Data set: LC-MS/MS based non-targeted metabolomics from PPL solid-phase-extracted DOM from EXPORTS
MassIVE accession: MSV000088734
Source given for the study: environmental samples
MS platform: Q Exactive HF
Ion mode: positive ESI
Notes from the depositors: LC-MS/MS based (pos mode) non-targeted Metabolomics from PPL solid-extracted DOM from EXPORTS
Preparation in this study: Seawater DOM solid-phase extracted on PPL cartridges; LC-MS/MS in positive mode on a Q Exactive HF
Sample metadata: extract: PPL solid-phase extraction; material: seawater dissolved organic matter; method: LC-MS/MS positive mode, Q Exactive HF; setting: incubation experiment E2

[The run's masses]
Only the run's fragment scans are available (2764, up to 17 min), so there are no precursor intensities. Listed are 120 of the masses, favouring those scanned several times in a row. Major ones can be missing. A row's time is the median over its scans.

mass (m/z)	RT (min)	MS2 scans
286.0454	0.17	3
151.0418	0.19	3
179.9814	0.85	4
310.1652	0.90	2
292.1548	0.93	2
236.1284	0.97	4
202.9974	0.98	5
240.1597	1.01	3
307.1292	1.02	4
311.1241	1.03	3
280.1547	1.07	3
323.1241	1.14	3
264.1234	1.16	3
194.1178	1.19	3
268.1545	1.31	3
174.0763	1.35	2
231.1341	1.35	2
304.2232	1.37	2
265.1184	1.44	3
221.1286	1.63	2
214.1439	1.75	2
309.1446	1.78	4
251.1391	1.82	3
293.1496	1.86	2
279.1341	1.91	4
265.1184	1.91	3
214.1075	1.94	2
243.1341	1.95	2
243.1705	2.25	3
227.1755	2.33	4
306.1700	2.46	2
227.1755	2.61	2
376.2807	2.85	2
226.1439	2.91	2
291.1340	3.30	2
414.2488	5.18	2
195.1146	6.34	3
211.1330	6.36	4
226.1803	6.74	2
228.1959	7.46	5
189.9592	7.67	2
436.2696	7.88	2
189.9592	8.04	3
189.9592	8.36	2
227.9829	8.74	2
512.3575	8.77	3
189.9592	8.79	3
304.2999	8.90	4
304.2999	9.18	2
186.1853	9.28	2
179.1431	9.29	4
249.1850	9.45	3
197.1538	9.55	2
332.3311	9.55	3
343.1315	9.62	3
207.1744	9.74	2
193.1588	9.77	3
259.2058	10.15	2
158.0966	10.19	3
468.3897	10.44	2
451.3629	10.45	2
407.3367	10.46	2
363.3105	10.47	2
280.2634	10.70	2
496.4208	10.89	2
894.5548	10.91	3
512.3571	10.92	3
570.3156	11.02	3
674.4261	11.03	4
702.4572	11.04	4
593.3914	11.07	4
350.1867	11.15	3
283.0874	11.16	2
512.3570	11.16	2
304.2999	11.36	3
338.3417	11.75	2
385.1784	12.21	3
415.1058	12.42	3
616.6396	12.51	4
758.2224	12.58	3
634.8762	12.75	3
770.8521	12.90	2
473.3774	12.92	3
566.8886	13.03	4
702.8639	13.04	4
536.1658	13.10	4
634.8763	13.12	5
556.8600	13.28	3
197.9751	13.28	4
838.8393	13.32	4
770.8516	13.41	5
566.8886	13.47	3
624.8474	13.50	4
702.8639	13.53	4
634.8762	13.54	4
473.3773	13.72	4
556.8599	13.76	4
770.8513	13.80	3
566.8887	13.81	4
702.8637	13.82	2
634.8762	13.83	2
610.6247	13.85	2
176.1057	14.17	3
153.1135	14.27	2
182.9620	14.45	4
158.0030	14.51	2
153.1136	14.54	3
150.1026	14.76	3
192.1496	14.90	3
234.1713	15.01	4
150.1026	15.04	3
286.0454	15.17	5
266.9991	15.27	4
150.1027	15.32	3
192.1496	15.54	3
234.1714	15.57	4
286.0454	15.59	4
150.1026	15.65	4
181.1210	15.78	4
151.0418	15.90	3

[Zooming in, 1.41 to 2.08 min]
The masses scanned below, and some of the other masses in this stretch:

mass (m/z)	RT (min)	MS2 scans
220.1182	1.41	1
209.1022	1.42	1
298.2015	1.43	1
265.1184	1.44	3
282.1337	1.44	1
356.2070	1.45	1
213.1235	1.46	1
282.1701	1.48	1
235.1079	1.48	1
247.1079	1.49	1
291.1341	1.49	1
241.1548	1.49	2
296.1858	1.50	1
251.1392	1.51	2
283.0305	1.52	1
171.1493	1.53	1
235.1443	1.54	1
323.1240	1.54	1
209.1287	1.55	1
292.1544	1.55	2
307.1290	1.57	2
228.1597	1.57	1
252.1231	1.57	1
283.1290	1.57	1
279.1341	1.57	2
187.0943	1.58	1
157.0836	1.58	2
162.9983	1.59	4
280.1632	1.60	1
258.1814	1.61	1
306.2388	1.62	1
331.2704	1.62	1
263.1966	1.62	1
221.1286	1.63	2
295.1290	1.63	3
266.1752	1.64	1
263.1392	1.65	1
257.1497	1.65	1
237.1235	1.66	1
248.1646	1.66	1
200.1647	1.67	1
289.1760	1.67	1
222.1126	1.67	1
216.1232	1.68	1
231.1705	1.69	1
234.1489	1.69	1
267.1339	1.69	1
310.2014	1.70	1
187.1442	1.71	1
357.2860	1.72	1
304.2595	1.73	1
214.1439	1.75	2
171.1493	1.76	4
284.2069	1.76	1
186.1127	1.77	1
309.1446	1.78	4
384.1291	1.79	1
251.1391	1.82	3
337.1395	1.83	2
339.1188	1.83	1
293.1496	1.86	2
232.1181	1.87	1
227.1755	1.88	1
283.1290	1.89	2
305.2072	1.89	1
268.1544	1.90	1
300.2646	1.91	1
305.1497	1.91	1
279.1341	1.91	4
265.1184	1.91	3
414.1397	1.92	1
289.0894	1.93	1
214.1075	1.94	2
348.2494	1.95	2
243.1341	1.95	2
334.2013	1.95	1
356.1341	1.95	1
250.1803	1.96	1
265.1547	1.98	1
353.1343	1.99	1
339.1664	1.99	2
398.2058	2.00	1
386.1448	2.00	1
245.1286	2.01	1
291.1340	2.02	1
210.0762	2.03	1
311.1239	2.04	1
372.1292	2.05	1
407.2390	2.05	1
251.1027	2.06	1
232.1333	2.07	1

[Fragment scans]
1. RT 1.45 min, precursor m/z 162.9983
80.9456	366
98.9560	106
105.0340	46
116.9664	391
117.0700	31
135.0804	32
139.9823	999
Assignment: Likely inorganic or metal-containing ion.

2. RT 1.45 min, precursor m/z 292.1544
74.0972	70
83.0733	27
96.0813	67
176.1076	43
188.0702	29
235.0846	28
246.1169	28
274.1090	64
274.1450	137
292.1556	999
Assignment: [M+H]+ of C16H21NO4, probably Befunolol, CC(=O)c1cc2cccc(OCC(O)CNC(C)C)c2o1.
Structure candidates for C16H21NO4 [M+H]+, most likely first: Befunolol, CC(=O)c1cc2cccc(OCC(O)CNC(C)C)c2o1, p=0.78; not listed, p=0.22
Assigned peaks: 74.0972 = C4H12N+ (*CNC(C)C); 96.0813 = C6H10N+; 176.1076 = C11H14NO+; 188.0702 = C11H10NO2+; 235.0846 = C12H13NO4+•; 274.1450 = C16H20NO3+; 292.1556 = C16H22NO4+ (precursor)

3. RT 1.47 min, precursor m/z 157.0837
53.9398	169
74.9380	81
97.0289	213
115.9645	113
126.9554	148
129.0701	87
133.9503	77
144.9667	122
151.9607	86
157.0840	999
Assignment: By mass alone: 97.0289 C5H5O2+.

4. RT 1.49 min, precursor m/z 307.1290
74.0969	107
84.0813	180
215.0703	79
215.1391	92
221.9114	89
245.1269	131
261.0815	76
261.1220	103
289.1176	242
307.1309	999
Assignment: C15H19N2O5+; most likely C15H18N2O5 as [M+H]+. No structure assigned.

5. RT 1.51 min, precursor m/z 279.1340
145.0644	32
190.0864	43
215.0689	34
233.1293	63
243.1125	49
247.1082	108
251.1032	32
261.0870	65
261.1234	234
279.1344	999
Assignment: Ion formula probably C14H19N2O4+.
Assigned peaks: 145.0644 = C10H9O+; 190.0864 = C11H12NO2+; 233.1293 = C13H17N2O2+; 243.1125 = C14H15N2O2+; 247.1082 = C13H15N2O3+; 251.1032 = C12H15N2O4+; 261.1234 = C14H17N2O3+; 279.1344 = C14H19N2O4+ (precursor)

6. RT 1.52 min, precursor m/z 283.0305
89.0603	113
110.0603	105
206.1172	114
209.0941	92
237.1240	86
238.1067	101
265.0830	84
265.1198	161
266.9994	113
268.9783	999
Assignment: Unassigned.

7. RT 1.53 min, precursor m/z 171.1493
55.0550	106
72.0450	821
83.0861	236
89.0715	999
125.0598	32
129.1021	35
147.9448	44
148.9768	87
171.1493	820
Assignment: C9H19N2O+; most likely C9H18N2O as [M+H]+. No structure assigned.
Structure candidates for C9H18N2O [M+H]+, most likely first: 3-Cyclohexyl-1,1-dimethylurea, CN(C)C(=O)NC1CCCCC1, p=0.14; not listed, p=0.86
Assigned peaks: 55.0550 = C4H7+; 72.0450 = C3H6NO+; 83.0861 = C6H11+; 89.0715 = C3H9N2O+; 171.1493 = C9H19N2O+ (precursor)

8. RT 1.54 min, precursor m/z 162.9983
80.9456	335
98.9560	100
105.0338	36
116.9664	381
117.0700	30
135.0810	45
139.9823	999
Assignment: Likely inorganic or metal-containing ion.

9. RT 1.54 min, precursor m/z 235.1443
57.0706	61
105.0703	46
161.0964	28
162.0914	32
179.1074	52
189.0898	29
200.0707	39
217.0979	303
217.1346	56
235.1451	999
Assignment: Ion formula probably C13H19N2O2+.

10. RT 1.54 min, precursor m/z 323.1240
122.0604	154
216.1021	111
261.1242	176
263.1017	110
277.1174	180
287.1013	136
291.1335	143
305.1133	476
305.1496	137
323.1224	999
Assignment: Losses from the precursor: H2O to 305.1133. By mass alone: 122.0604 C7H8NO+.

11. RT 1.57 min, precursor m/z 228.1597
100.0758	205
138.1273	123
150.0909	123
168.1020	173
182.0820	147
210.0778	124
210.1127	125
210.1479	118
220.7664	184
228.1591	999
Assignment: C12H22NO3+; most likely C12H21NO3 as [M+H]+. No structure assigned.
Assigned peaks: 100.0758 = C5H10NO+; 138.1273 = C9H16N+; 150.0909 = C9H12NO+; 168.1020 = C9H14NO2+; 228.1591 = C12H22NO3+ (precursor)

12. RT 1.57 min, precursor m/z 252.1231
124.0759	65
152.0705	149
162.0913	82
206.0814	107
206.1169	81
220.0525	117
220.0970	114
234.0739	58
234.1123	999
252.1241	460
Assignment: C13H18NO4+; most likely C13H17NO4 as [M+H]+. No structure assigned.
Assigned peaks: 124.0759 = C7H10NO+; 152.0705 = C8H10NO2+; 162.0913 = C10H12NO+; 206.0814 = C11H12NO3+; 220.0970 = C12H14NO3+; 234.1123 = C13H16NO3+; 252.1241 = C13H18NO4+ (precursor)

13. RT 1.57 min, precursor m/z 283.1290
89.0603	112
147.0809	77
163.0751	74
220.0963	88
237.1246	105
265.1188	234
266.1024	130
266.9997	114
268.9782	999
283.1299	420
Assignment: Ion formula probably C13H19N2O5+.

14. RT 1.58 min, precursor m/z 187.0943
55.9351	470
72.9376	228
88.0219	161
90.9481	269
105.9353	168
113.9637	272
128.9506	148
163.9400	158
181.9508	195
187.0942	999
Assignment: No confident match or formula.

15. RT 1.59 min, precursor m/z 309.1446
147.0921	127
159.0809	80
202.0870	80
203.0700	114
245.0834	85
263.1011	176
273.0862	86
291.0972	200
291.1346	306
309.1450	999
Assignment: Ion formula probably C15H21N2O5+.
Assigned peaks: 147.0921 = C9H11N2+; 159.0809 = C11H11O+; 202.0870 = C12H12NO2+; 203.0700 = C12H11O3+; 291.1346 = C15H19N2O4+; 309.1450 = C15H21N2O5+ (precursor)

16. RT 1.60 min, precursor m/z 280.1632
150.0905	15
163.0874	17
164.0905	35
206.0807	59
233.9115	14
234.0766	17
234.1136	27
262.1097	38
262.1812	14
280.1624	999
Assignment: Composition C12H23N3NaO3+; not identified further. Another ion of the same compound would help confirm this.

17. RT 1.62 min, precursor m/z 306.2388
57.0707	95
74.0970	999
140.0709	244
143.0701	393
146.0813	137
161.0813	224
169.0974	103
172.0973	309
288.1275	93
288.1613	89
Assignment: By mass alone: 161.0813 C7H13O4+, 146.0813 C6H12NO3+, 74.0970 C4H12N+.

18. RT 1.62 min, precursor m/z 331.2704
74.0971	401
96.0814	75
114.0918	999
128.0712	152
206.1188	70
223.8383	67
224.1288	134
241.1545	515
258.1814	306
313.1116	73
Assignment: Composition C16H35N4O3+; not identified further. Another ion of the same compound would help confirm this.
Assigned peaks: 74.0971 = C4H12N+; 96.0814 = C6H10N+; 114.0918 = C6H12NO+; 128.0712 = C6H10NO2+; 258.1814 = C12H24N3O3+

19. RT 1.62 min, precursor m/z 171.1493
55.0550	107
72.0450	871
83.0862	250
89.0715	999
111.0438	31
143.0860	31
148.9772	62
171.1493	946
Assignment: C9H19N2O+; most likely C9H18N2O as [M+H]+. No structure assigned.
Structure candidates for C9H18N2O [M+H]+, most likely first: 3-Cyclohexyl-1,1-dimethylurea, CN(C)C(=O)NC1CCCCC1, p=0.14; not listed, p=0.86
Assigned peaks: 55.0550 = C4H7+; 72.0450 = C3H6NO+; 83.0862 = C6H11+; 89.0715 = C3H9N2O+; 171.1493 = C9H19N2O+ (precursor)

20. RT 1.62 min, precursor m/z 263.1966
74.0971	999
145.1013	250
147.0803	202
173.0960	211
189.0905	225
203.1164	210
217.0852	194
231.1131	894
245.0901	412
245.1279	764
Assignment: Composition C12H27N2O4+; not identified further. Another ion of the same compound would help confirm this.

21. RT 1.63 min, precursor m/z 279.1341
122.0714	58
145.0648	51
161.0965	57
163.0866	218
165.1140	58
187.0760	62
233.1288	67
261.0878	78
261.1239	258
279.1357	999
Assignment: C14H19N2O4+; most likely C14H18N2O4 as [M+H]+. No structure assigned.
Assigned peaks: 145.0648 = C10H9O+; 161.0965 = C11H13O+; 163.0866 = C9H11N2O+; 187.0760 = C12H11O2+; 233.1288 = C13H17N2O2+; 261.1239 = C14H17N2O3+; 279.1357 = C14H19N2O4+ (precursor)

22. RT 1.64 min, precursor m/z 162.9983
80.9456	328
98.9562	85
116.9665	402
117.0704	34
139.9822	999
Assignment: Likely inorganic or metal-containing ion. This scan alone may not settle the call.

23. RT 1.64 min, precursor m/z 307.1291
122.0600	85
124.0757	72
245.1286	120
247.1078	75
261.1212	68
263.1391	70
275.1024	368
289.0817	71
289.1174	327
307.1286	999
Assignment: Composition C15H19N2O5+; not identified further.
Assigned peaks: 122.0600 = C7H8NO+; 124.0757 = C7H10NO+; 245.1286 = C14H17N2O2+; 247.1078 = C13H15N2O3+; 263.1391 = C14H19N2O3+; 275.1024 = C14H15N2O4+; 307.1286 = C15H19N2O5+ (precursor)

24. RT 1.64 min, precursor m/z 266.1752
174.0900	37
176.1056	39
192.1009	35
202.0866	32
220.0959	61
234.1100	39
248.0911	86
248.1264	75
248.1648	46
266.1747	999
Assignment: C15H24NO3+; most likely C15H23NO3 as [M+H]+. No structure assigned.

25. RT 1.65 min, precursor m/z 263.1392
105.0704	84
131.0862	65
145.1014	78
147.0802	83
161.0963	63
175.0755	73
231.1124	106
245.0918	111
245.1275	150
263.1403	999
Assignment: Ion formula probably C14H19N2O3+. May be an in-source fragment.
Assigned peaks: 105.0704 = C8H9+; 131.0862 = C10H11+; 145.1014 = C11H13+; 147.0802 = C10H11O+; 161.0963 = C11H13O+; 175.0755 = C11H11O2+; 263.1403 = C14H19N2O3+ (precursor)

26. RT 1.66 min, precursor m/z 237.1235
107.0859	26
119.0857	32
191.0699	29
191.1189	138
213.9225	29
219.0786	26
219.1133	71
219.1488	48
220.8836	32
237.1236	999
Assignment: C12H17N2O3+; most likely C12H16N2O3 as [M+H]+. No structure assigned.
Structure candidates for C12H16N2O3 [M+H]+, most likely first: Cyclobarbital, CCC1(C2=CCCCC2)C(=O)NC(=O)NC1=O, p=0.44; Hexobarbital, CN1C(=O)NC(=O)C(C)(C2=CCCCC2)C1=O, p=0.27; CC1=CC2(C)Oc3c(c(O)n(C)c3O)C2NC1, p=0.06; CC1=C(C)CC2(C(=O)NC(=O)NC2=O)C(C)C1, p=0.04; 1-ethyl-5,5-bis(prop-2-enyl)-1,3-diazinane-2,4,6-trione, C=CCC1(CC=C)C(=O)NC(=O)N(CC)C1=O, p=0.03; not listed, p=0.16
Assigned peaks: 107.0859 = C8H11+; 119.0857 = C9H11+; 191.0699 = C11H11O3+; 191.1189 = C11H15N2O+; 219.1133 = C12H15N2O2+; 237.1236 = C12H17N2O3+ (precursor)

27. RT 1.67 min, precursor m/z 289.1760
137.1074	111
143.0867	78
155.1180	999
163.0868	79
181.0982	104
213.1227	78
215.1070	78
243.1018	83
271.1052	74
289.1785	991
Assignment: By mass alone: 155.1180 C8H15N2O+, 137.1074 C8H13N2+. Formula candidates: C13H25N2O5+ 0.40.

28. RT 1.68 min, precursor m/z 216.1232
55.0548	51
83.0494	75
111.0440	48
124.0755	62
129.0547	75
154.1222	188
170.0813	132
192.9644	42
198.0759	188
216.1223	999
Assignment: C10H18NO4+; most likely C10H17NO4 as [M+H]+. No structure assigned.
Assigned peaks: 55.0548 = C4H7+; 83.0494 = C5H7O+; 111.0440 = C6H7O2+; 124.0755 = C7H10NO+; 129.0547 = C6H9O3+; 154.1222 = C9H16NO+; 170.0813 = C8H12NO3+; 216.1223 = C10H18NO4+ (precursor)

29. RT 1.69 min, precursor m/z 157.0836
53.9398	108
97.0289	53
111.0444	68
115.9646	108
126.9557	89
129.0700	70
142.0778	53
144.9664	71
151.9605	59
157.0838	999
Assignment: By mass alone: 111.0444 C6H7O2+, 97.0289 C5H5O2+.

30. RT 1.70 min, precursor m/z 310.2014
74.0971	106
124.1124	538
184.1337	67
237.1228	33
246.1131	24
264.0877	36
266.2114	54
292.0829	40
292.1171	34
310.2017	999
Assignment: Composition C17H28NO4+; not identified further.
Assigned peaks: 74.0971 = C4H12N+; 124.1124 = C8H14N+; 184.1337 = C10H18NO2+; 266.2114 = C16H28NO2+; 310.2017 = C17H28NO4+ (precursor)

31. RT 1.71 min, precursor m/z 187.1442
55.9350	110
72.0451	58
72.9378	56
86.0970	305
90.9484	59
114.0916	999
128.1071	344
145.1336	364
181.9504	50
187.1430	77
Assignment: C9H19N2O2+; most likely C9H18N2O2 as [M+H]+. No structure assigned.
Structure candidates for C9H18N2O2 [M+H]+, most likely first: N-(4-acetamidobutyl)propanamide, CCC(=O)NCCCCNC(C)=O (in silico), p=0.07; N-(5-acetamidopentyl)acetamide, CC(=O)NCCCCCNC(C)=O, p=0.07; not listed, p=0.86
Assigned peaks: 72.0451 = C3H6NO+; 86.0970 = C5H12N+; 114.0916 = C6H12NO+; 128.1071 = C7H14NO+; 145.1336 = C7H17N2O+; 187.1430 = C9H19N2O2+ (precursor)

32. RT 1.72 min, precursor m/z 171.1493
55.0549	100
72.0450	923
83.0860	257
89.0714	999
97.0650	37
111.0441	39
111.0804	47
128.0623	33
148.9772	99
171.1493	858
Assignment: C9H19N2O+; most likely C9H18N2O as [M+H]+. No structure assigned.
Structure candidates for C9H18N2O [M+H]+, most likely first: 3-Cyclohexyl-1,1-dimethylurea, CN(C)C(=O)NC1CCCCC1, p=0.14; not listed, p=0.86
Assigned peaks: 55.0549 = C4H7+; 72.0450 = C3H6NO+; 83.0860 = C6H11+; 89.0714 = C3H9N2O+; 111.0804 = C7H11O+; 171.1493 = C9H19N2O+ (precursor)

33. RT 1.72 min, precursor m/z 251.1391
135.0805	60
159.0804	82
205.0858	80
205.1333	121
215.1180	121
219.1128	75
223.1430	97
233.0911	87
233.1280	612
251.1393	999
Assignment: Composition C13H19N2O3+; not identified further.

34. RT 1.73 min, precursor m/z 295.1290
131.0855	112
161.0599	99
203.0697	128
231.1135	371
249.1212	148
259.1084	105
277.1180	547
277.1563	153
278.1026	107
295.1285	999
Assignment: Composition C14H19N2O5+; not identified further.
Assigned peaks: 131.0855 = C10H11+; 161.0599 = C10H9O2+; 231.1135 = C13H15N2O2+; 259.1084 = C14H15N2O3+; 278.1026 = C14H16NO5+; 295.1285 = C14H19N2O5+ (precursor)

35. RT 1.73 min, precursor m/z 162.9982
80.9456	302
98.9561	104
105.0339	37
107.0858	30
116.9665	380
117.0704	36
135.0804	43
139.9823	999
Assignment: Likely inorganic or metal-containing ion.

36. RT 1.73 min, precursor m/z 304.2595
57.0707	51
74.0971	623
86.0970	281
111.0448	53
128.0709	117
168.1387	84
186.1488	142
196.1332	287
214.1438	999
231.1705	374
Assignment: Ion formula probably C15H34N3O3+. Another ion of the same compound would help confirm this.
Assigned peaks: 57.0707 = C4H9+; 74.0971 = C4H12N+; 86.0970 = C5H12N+; 111.0448 = C6H7O2+; 128.0709 = C6H10NO2+; 186.1488 = C10H20NO2+; 231.1705 = C11H23N2O3+

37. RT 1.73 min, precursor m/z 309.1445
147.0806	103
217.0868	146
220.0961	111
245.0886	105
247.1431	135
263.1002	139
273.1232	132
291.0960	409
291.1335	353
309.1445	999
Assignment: Ion formula probably C15H21N2O5+.

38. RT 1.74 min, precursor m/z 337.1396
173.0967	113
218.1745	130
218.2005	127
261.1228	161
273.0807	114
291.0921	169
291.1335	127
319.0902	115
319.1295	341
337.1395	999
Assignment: C16H21N2O6+; most likely C16H20N2O6 as [M+H]+. No structure assigned.
Assigned peaks: 173.0967 = C12H13O+; 319.1295 = C16H19N2O5+; 337.1395 = C16H21N2O6+ (precursor)

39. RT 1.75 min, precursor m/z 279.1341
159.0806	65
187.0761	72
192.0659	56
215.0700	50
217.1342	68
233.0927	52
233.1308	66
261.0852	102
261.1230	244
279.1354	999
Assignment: Ion formula probably C14H19N2O4+.
Assigned peaks: 159.0806 = C11H11O+; 187.0761 = C12H11O2+; 192.0659 = C10H10NO3+; 215.0700 = C13H11O3+; 217.1342 = C13H17N2O+; 233.0927 = C12H13N2O3+; 279.1354 = C14H19N2O4+ (precursor)

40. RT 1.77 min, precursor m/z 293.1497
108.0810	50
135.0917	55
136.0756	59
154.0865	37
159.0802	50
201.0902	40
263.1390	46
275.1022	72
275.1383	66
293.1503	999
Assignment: Ion formula probably C15H21N2O4+. This scan alone may not settle the call.
Assigned peaks: 108.0810 = C7H10N+; 135.0917 = C8H11N2+; 136.0756 = C8H10NO+; 154.0865 = C8H12NO2+; 159.0802 = C11H11O+; 263.1390 = C14H19N2O3+; 293.1503 = C15H21N2O4+ (precursor)

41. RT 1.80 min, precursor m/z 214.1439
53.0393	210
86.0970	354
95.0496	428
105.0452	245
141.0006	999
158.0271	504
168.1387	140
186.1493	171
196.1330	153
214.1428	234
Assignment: Composition C11H20NO3+; not identified further.

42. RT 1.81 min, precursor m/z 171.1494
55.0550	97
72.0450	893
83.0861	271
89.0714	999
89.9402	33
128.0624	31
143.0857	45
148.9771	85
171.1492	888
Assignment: C9H19N2O+; most likely C9H18N2O as [M+H]+. No structure assigned.
Structure candidates for C9H18N2O [M+H]+, most likely first: 3-Cyclohexyl-1,1-dimethylurea, CN(C)C(=O)NC1CCCCC1, p=0.14; not listed, p=0.86
Assigned peaks: 55.0550 = C4H7+; 72.0450 = C3H6NO+; 83.0861 = C6H11+; 89.0714 = C3H9N2O+; 171.1492 = C9H19N2O+ (precursor)

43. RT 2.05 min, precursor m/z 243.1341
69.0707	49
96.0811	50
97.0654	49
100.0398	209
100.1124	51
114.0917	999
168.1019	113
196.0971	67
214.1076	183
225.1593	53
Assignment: Ion formula probably C11H19N2O4+.
Assigned peaks: 69.0707 = C5H9+; 96.0811 = C6H10N+; 97.0654 = C6H9O+; 100.0398 = C4H6NO2+; 100.1124 = C6H14N+; 114.0917 = C6H12NO+; 168.1019 = C9H14NO2+; 196.0971 = C10H14NO3+; 214.1076 = C10H16NO4+

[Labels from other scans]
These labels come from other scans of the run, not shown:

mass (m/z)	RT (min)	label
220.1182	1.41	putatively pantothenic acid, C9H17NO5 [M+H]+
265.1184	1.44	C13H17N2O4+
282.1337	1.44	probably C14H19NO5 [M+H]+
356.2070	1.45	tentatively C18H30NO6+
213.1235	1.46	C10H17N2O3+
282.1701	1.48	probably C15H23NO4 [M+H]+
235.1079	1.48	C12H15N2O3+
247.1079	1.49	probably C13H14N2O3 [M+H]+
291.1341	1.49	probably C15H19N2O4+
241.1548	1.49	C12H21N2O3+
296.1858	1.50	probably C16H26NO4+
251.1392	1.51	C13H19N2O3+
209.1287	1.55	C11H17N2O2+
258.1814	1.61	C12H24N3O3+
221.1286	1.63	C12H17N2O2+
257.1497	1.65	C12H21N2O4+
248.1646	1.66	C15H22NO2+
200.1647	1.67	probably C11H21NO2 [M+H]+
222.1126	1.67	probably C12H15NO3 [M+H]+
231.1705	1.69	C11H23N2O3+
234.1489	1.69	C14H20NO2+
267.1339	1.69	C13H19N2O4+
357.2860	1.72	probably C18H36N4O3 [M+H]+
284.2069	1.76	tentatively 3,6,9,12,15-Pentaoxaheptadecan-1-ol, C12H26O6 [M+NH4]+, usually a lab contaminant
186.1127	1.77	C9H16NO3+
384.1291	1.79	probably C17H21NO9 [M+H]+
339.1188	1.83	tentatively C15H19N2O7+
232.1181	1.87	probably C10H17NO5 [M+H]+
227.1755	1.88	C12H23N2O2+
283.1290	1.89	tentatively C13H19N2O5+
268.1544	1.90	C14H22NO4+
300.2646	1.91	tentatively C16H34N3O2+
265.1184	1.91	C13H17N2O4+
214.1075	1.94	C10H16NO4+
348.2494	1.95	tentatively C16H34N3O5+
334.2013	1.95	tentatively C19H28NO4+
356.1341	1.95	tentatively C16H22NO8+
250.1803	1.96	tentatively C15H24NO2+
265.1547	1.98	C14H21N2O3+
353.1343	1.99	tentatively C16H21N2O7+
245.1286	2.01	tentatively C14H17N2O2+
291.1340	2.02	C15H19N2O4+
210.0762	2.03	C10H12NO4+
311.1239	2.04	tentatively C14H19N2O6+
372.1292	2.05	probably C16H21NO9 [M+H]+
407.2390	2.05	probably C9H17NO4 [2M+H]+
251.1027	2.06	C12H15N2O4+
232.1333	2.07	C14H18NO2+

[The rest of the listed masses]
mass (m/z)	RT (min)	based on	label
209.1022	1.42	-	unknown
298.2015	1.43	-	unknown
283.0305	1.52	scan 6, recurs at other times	unknown (perhaps background, or a peak's tail)
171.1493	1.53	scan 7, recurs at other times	probably C9H18N2O [M+H]+ (perhaps background, or a peak's tail)
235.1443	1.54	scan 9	tentatively C13H19N2O2+
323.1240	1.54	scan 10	unknown
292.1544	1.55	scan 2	likely Befunolol, C16H21NO4 [M+H]+
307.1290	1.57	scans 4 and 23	probably C15H18N2O5 [M+H]+
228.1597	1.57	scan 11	probably C12H21NO3 [M+H]+
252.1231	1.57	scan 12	probably C13H17NO4 [M+H]+
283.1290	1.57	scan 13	tentatively C13H19N2O5+
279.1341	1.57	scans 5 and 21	probably C14H18N2O4 [M+H]+
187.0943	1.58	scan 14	unknown
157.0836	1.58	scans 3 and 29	unknown
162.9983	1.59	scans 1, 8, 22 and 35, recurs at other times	probably an inorganic or metal-containing ion (perhaps background, or a peak's tail)
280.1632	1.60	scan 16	probably C12H23N3NaO3+
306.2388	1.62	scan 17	unknown
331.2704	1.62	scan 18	probably C16H35N4O3+
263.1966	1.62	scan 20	probably C12H27N2O4+
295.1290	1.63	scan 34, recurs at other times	C14H19N2O5+ (perhaps background, or a peak's tail)
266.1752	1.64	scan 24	probably C15H23NO3 [M+H]+
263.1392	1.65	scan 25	tentatively C14H19N2O3+
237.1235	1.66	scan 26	probably C12H16N2O3 [M+H]+
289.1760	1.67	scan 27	unknown
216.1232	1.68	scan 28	probably C10H17NO4 [M+H]+
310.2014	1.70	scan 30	C17H28NO4+
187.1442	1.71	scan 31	probably C9H18N2O2 [M+H]+
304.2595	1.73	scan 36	tentatively C15H34N3O3+
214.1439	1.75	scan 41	probably C11H20NO3+
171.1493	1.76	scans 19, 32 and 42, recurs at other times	probably C9H18N2O [M+H]+ (perhaps background, or a peak's tail)
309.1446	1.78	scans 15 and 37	tentatively C15H21N2O5+
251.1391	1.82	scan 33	probably C13H19N2O3+
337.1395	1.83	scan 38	probably C16H20N2O6 [M+H]+
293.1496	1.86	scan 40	tentatively C15H21N2O4+
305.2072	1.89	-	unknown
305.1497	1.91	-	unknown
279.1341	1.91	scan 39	tentatively C14H19N2O4+
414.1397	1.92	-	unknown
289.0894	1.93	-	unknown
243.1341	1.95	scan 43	tentatively C11H19N2O4+
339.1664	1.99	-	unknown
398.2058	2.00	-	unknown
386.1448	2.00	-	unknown